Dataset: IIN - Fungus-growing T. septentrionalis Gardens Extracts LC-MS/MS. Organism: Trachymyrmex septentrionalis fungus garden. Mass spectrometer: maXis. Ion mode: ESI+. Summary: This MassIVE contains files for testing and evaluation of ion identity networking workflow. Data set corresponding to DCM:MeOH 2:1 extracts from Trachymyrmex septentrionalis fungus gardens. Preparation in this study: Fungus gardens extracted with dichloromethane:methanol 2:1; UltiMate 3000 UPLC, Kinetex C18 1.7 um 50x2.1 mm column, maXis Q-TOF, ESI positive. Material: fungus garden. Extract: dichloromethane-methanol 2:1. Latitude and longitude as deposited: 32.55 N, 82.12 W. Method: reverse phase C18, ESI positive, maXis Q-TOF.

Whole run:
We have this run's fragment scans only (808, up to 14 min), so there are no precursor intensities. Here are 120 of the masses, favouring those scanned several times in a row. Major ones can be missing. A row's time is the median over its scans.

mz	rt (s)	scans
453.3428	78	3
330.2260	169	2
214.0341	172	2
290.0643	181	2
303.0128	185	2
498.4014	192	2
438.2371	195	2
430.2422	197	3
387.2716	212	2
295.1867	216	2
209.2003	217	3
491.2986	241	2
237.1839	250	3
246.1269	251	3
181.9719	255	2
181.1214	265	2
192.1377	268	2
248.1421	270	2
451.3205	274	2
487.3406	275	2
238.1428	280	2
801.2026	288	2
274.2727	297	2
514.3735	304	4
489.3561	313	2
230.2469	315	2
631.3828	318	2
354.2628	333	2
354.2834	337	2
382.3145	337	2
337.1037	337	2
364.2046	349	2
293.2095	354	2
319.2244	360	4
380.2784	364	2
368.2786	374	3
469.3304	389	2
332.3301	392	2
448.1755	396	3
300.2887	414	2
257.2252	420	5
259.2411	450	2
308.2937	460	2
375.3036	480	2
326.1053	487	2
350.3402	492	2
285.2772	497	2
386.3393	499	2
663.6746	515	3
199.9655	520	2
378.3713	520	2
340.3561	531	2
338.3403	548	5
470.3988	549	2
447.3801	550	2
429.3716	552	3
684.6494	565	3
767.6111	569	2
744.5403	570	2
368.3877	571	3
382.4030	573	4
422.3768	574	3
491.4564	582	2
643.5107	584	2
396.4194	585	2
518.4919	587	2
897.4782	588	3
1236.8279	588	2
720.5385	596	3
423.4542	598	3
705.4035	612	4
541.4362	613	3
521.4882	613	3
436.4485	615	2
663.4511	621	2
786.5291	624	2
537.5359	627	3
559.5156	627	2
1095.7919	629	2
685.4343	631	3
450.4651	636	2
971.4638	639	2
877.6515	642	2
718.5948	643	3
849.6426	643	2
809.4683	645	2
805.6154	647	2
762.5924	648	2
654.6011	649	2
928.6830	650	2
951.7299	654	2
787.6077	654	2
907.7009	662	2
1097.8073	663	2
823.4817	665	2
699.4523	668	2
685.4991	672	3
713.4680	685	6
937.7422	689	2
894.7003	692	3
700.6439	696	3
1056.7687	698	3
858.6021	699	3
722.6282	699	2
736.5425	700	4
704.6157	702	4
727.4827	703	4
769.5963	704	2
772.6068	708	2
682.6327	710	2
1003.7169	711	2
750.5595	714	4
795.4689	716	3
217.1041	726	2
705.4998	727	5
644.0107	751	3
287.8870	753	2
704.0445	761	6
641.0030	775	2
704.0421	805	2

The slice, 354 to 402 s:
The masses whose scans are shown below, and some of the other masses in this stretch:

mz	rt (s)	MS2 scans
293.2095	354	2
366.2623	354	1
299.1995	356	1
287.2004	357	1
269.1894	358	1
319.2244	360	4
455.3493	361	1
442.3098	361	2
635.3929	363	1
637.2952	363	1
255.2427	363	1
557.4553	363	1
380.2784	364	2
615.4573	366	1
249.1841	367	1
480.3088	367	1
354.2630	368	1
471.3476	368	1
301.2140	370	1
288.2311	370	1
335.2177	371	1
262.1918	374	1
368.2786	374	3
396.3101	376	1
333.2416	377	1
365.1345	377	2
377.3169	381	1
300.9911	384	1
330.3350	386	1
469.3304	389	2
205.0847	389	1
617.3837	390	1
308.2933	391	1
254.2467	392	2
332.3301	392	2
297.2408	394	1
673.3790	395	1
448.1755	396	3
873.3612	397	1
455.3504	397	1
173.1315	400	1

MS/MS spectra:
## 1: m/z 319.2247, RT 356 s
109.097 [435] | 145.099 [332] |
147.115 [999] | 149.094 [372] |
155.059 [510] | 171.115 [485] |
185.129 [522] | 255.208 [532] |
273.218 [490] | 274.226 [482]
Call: Ion C20H31O3+, likely [M+H]+ of C20H30O3; structure open. Some main peaks are unassigned, so the spectrum may be mixed.

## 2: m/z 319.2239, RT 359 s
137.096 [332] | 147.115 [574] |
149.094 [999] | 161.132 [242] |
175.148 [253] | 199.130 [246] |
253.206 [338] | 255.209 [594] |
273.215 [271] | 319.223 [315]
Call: The ion is C20H31O3+. A better scan would help confirm this. Some main peaks are unassigned, so the spectrum may be mixed.

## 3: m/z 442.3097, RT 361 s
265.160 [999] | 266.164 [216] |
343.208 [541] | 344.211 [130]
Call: Tentative composition C31H40NO+.
Peak formulas, by exact mass: m/z 265.160 C19H21O+ (loss of C12H19N) | m/z 343.208 C25H27O+ (loss of C6H13N)

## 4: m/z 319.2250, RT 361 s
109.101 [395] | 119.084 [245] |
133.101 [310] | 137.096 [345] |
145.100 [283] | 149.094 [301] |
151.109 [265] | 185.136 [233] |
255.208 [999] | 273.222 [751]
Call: Ion C20H31O3+, likely [M+H]+ of C20H30O3; structure open.
Peak formulas, by exact mass: m/z 109.101 C8H13+ | m/z 133.101 C10H13+ (loss of C10H18O3) | m/z 137.096 C9H13O+ (loss of C11H18O2) | m/z 145.100 C11H13+ (loss of C9H18O3) | m/z 255.208 C19H27+ (loss of CH2O2 + H2O) | m/z 273.222 C19H29O+ (loss of CH2O2)

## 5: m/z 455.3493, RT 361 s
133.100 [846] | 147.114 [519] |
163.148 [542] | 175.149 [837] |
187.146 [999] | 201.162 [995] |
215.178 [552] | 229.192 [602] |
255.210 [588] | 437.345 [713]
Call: The ion is C30H47O3+.
Peak formulas, by exact mass: m/z 133.100 C10H13+ | m/z 163.148 C12H19+ | m/z 175.149 C13H19+ | m/z 201.162 C15H21+ | m/z 215.178 C16H23+ | m/z 255.210 C19H27+ | m/z 437.345 C30H45O2+ (loss of H2O)

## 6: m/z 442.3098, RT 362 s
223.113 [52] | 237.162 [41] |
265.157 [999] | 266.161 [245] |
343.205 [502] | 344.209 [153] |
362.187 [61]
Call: Tentative composition C31H40NO+.
Peak formulas, by exact mass: m/z 223.113 C16H15O+ | m/z 237.162 C18H21+ | m/z 265.157 C19H21O+ (loss of C12H19N) | m/z 343.205 C25H27O+ (loss of C6H13N)

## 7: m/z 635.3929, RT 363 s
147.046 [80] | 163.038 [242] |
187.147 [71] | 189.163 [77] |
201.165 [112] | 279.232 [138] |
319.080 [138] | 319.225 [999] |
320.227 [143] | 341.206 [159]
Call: Tentative composition C39H55O7+. A better scan would help confirm this.
Peak formulas, by exact mass: m/z 163.038 C9H7O3+ | m/z 187.147 C14H19+ | m/z 189.163 C14H21+ | m/z 201.165 C15H21+ | m/z 279.232 C18H31O2+ | m/z 319.080 C16H15O7+ | m/z 319.225 C20H31O3+
Possible structures for C39H54O7 [M+H]+ (probability): 3-O-trans-p-coumaroyltormentic acid, CC1CCC2(C(=O)O)CCC3(C)C(=CCC4C5(C)CC(O)C(OC(=O)C=Cc6ccc(O)cc6)C(C)(C)C5CCC43C)C2C1(C)O: 0.10 | CC1(C)CCC2(C(=O)O)CCC3(C)C(=CCC4C5(C)CC(O)C(O)C(C)(COC(=O)C=Cc6ccc(O)cc6)C5CCC43C)C2C1: 0.07 | 3-trans-p-Coumaroylrotundic acid, CC1CCC2(C(=O)O)CCC3(C)C(=CCC4C5(C)CCC(OC(=O)C=Cc6ccc(O)cc6)C(C)(CO)C5CCC43C)C2C1(C)O: 0.07 | 3-O-Coumaroylasiatic acid, CC1CCC2(C(=O)O)CCC3(C)C(=CCC4C5(C)CC(O)C(OC(=O)C=Cc6ccc(O)cc6)C(C)(CO)C5CCC43C)C2C1C: 0.04 | CC1CCC2(C(=O)O)CCC3(C)C(=CCC4C5(C)CC(O)C(O)C(C)(COC(=O)C=Cc6ccc(O)cc6)C5CCC43C)C2C1C: 0.04 | none of these: 0.68

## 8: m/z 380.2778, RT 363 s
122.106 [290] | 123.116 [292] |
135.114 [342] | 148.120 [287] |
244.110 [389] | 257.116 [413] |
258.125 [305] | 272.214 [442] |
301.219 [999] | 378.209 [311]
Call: Tentative composition C22H38NO4+. Some main peaks are unassigned, so the spectrum may be mixed.

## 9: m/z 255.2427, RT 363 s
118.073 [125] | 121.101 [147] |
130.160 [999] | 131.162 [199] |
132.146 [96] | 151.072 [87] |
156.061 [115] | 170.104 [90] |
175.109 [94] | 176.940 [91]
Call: The ion is C15H31N2O+. A better scan would help confirm this.

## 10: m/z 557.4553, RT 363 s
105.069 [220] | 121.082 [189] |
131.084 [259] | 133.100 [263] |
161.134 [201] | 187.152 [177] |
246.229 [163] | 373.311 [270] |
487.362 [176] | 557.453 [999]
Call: Tentative composition C36H61O4+.

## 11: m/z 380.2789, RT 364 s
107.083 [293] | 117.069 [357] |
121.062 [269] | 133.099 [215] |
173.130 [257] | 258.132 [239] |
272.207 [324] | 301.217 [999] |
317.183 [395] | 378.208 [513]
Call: Tentative composition C22H38NO4+. Some main peaks are unassigned, so the spectrum may be mixed.

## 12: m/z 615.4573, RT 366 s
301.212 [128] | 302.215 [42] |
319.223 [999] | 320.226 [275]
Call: The ion is C36H64NaO6+. Class: Fatty Acyls.
Peak formulas, by exact mass: m/z 301.212 C18H30NaO2+ | m/z 319.223 C18H32NaO3+

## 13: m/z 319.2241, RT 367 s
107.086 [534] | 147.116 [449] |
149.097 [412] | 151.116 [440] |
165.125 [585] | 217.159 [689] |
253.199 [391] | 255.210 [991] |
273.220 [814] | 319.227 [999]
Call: Tentative composition C20H31O3+.

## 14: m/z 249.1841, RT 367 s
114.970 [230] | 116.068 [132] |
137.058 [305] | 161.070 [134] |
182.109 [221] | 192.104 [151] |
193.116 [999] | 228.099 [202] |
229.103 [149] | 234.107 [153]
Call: Tentative composition C16H25O2+. A better scan would help confirm this. Some main peaks are unassigned, so the spectrum may be mixed.

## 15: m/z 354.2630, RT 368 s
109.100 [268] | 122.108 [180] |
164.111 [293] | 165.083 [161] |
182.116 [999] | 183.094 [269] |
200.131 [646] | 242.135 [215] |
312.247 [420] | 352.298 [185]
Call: Ion C20H36NO4+, likely [M+H]+ of C20H35NO4; structure open. Some main peaks are unassigned, so the spectrum may be mixed.

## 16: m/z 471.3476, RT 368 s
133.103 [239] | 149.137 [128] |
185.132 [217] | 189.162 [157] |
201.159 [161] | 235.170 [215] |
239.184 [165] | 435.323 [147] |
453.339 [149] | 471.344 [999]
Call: The ion is C30H47O4+.

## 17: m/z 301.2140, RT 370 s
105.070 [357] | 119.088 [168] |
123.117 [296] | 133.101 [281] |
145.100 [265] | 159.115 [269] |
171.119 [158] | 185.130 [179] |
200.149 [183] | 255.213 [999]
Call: Tentative composition C20H29O2+.

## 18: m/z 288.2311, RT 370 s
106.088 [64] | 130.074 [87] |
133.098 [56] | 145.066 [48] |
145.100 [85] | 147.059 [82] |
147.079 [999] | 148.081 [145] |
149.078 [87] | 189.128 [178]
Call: Tentative composition C19H30NO+.
Peak formulas, by exact mass: m/z 145.066 C10H9O+ (loss of C9H21N) | m/z 145.100 C11H13+ (loss of C8H17NO) | m/z 147.079 C10H11O+ (loss of C9H19N) | m/z 189.128 C13H17O+ (loss of C6H13N)

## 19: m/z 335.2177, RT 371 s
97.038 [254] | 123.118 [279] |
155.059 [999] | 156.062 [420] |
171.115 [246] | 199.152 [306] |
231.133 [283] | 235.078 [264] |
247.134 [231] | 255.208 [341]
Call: Fragments with one fitting formula: 123.118 C9H15+. No formula scored well. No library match.

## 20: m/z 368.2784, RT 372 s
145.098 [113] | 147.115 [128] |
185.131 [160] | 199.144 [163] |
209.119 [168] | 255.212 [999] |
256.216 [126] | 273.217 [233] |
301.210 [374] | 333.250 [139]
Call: Ion C21H38NO4+, likely [M+NH4]+ of C21H34O4; structure open. Some main peaks are unassigned, so the spectrum may be mixed.

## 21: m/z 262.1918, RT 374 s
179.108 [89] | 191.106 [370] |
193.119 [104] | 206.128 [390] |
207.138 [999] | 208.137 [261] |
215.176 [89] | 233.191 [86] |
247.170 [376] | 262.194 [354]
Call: Precursor loses C4H8 to 206.128. Candidate ion formulas, none certain: C15H24N3O+ 0.16. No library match.

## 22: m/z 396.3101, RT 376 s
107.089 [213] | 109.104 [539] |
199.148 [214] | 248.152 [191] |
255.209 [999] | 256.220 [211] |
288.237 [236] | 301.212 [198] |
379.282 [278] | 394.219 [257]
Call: Tentative composition C23H42NO4+. Some main peaks are unassigned, so the spectrum may be mixed.

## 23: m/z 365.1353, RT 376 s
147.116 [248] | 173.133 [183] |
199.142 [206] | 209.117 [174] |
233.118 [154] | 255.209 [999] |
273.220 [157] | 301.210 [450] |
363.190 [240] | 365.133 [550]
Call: The ion is C20H22NaO5+. Another ion of the same compound would help confirm this. Some main peaks are unassigned, so the spectrum may be mixed.

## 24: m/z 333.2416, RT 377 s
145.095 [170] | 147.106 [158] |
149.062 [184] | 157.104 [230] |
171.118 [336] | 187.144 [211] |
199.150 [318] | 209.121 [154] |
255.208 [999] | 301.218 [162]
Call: Appears at about the same time as scan 20, and together they fit one molecule, C21H34O4, as [M+NH4]+ there and [M+H-H2O]+ here. Going by this scan only: Precursor loses CH4O to 301.218. No formula scored well. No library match.

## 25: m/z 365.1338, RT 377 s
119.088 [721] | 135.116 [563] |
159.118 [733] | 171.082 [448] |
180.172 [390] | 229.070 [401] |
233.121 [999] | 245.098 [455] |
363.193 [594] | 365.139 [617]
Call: Tentative composition C20H22NaO5+. Another ion of the same compound would help confirm this. Some main peaks are unassigned, so the spectrum may be mixed.

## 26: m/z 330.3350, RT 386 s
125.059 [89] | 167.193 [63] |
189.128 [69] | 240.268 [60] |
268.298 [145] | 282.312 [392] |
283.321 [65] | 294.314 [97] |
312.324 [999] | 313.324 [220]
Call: Tentative composition C20H44NO2+.
Peak formulas, by exact mass: m/z 240.268 C16H34N+ (loss of C4H10O2) | m/z 268.298 C18H38N+ (loss of C2H6O2) | m/z 294.314 C20H40N+ (loss of 2 H2O) | m/z 312.324 C20H42NO+ (loss of H2O)

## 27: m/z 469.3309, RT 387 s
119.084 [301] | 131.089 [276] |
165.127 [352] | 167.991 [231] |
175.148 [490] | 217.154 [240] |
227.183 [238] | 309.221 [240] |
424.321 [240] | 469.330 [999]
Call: The ion is C30H45O4+. A better scan would help confirm this.

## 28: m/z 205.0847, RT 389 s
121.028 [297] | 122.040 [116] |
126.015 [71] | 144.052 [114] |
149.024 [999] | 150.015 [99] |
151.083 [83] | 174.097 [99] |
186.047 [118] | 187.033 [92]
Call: Tentative composition C12H13O3+.
Peak formulas, by exact mass: m/z 121.028 C7H5O2+ (loss of C5H8O) | m/z 149.024 C8H5O3+ (loss of C4H8)
Possible structures for C12H14O4 [M+H-H2O]+ (probability): Diethyl phthalate, CCOC(=O)c1ccccc1C(=O)OCC: 0.17 | none of these: 0.83

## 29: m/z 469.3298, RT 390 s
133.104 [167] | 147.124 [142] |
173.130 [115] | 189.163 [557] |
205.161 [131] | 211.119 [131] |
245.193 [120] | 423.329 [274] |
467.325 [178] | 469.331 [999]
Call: Fragments with one fitting formula: 147.124 C5H15N4O+. No formula scored well. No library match.

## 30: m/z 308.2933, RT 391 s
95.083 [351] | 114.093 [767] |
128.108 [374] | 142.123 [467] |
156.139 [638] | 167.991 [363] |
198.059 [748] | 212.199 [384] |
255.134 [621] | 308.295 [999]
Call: Tentative composition C20H38NO+. The call may need more than this one scan. Some main peaks are unassigned, so the spectrum may be mixed.

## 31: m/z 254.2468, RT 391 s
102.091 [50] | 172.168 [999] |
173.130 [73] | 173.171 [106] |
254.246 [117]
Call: The ion is C16H32NO+. A better scan would help confirm this.
Peak formulas, by exact mass: m/z 102.091 C5H12NO+ (loss of C11H20) | m/z 172.168 C10H22NO+ (loss of C6H10) | m/z 254.246 C16H32NO+ (precursor)
Possible structures for C16H31NO [M+H]+ (probability): N-cyclohexyldecanamide, CCCCCCCCCC(=O)NC1CCCCC1: 0.18 | none of these: 0.82

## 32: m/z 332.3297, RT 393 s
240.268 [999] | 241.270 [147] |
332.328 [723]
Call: Benzyl-dimethyl-tetradecylammonium, CCCCCCCCCCCCCC[N+](C)(C)Cc1ccccc1 or a close isomer (C23H42N, [M]+). Class: Benzene and substituted derivatives.
Peak formulas, by exact mass: m/z 240.268 C16H34N+ (loss of C7H8) | m/z 332.328 C23H42N+ (precursor)

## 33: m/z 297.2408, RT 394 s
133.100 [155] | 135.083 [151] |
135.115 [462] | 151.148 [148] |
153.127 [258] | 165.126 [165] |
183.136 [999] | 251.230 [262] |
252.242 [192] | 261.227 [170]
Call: Tentative composition C18H33O3+.
Peak formulas, by exact mass: m/z 133.100 C10H13+ | m/z 151.148 C11H19+ (loss of C7H14O3) | m/z 153.127 C10H17O+ (loss of C8H16O2) | m/z 183.136 C11H19O2+ (loss of C7H14O)

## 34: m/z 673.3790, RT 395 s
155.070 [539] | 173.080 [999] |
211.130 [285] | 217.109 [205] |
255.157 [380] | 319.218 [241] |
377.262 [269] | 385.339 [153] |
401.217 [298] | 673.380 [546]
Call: Tentative composition C34H57O13+. Another ion of the same compound would help confirm this.
Peak formulas, by exact mass: m/z 155.070 C8H11O3+ | m/z 173.080 C8H13O4+ | m/z 255.157 C14H23O4+ | m/z 401.217 C20H33O8+ | m/z 673.380 C34H57O13+ (precursor)

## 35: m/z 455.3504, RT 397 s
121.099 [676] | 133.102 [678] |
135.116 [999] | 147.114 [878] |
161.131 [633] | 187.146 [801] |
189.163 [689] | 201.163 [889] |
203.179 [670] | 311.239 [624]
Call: The ion is C30H47O3+.
Peak formulas, by exact mass: m/z 133.102 C10H13+ | m/z 135.116 C10H15+ | m/z 161.131 C12H17+ | m/z 189.163 C14H21+ | m/z 201.163 C15H21+ | m/z 203.179 C15H23+ | m/z 311.239 C22H31O+ (loss of C8H16O2)
Possible structures for C30H46O3 [M+H]+ (probability): Masticadienonic acid, CC(=CCCC(C)C1CCC2(C)C3=CCC4C(C)(C)C(=O)CCC4(C)C3CCC12C)C(=O)O: 0.22 | 3-oxotirucalla-7,24-dien-21-oic acid, CC(C)=CCCC(C(=O)O)C1CCC2(C)C3=CCC4C(C)(C)C(=O)CCC4(C)C3CCC12C: 0.14 | Mangiferonic acid, CC(=CCCC(C)C1CCC2(C)C3CCC4C(C)(C)C(=O)CCC45CC35CCC12C)C(=O)O: 0.07 | none of these: 0.57

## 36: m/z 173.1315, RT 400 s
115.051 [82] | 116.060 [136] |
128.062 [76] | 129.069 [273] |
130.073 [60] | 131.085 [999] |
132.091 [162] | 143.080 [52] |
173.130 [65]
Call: Tentative composition C13H17+. A better scan would help confirm this.
Peak formulas, by exact mass: m/z 129.069 C10H9+ (loss of C3H8) | m/z 131.085 C10H11+ (loss of C3H6)

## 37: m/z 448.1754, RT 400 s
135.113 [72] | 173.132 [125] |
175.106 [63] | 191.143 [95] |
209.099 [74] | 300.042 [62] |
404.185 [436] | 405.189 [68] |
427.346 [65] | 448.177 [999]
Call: Precursor loses CO2 to 404.185. No formula scored well. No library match.

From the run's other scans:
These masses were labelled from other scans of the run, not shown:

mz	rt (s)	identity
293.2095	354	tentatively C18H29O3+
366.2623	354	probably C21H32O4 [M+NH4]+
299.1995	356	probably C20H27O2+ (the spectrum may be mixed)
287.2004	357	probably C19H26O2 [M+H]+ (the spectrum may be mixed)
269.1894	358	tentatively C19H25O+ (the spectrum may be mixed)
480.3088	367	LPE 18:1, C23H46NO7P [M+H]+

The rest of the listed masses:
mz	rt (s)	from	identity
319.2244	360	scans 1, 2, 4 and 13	probably C20H30O3 [M+H]+ (the spectrum may be mixed)
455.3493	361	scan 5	C30H47O3+
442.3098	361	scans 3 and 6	tentatively C31H40NO+
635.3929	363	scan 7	tentatively C39H55O7+
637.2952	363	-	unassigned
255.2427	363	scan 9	probably C15H31N2O+
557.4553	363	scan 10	tentatively C36H61O4+
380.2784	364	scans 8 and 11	tentatively C22H38NO4+ (the spectrum may be mixed)
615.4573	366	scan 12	C36H64NaO6+
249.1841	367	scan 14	tentatively C16H25O2+ (the spectrum may be mixed)
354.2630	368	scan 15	probably C20H35NO4 [M+H]+ (the spectrum may be mixed)
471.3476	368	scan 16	probably C30H47O4+
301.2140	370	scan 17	tentatively C20H29O2+
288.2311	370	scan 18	tentatively C19H30NO+
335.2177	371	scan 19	unassigned
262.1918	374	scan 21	unassigned
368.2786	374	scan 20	probably C21H34O4 [M+NH4]+ (the spectrum may be mixed)
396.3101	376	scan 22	tentatively C23H42NO4+ (the spectrum may be mixed)
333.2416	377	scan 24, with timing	probably [M+H-H2O]+ of the molecule that gives 368.2786 (C21H34O4)
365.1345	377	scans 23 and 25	probably C20H22NaO5+ (the spectrum may be mixed)
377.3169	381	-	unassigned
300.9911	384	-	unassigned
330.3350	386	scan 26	tentatively C20H44NO2+
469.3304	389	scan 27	probably C30H45O4+
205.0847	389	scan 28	tentatively C12H13O3+
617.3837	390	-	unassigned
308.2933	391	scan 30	tentatively C20H38NO+ (the spectrum may be mixed)
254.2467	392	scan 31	probably C16H32NO+
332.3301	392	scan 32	Benzyl-dimethyl-tetradecylammonium or an isomer, C23H42N [M]+, usually a lab contaminant
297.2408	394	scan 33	tentatively C18H33O3+
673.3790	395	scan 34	tentatively C34H57O13+
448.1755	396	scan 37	unassigned
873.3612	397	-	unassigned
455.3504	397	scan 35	C30H47O3+
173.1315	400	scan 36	tentatively C13H17+

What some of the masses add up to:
- At 374 s, 2 masses probably come from one molecule, C21H34O4: 368.2786 [M+NH4]+ and 333.2416 [M+H-H2O]+.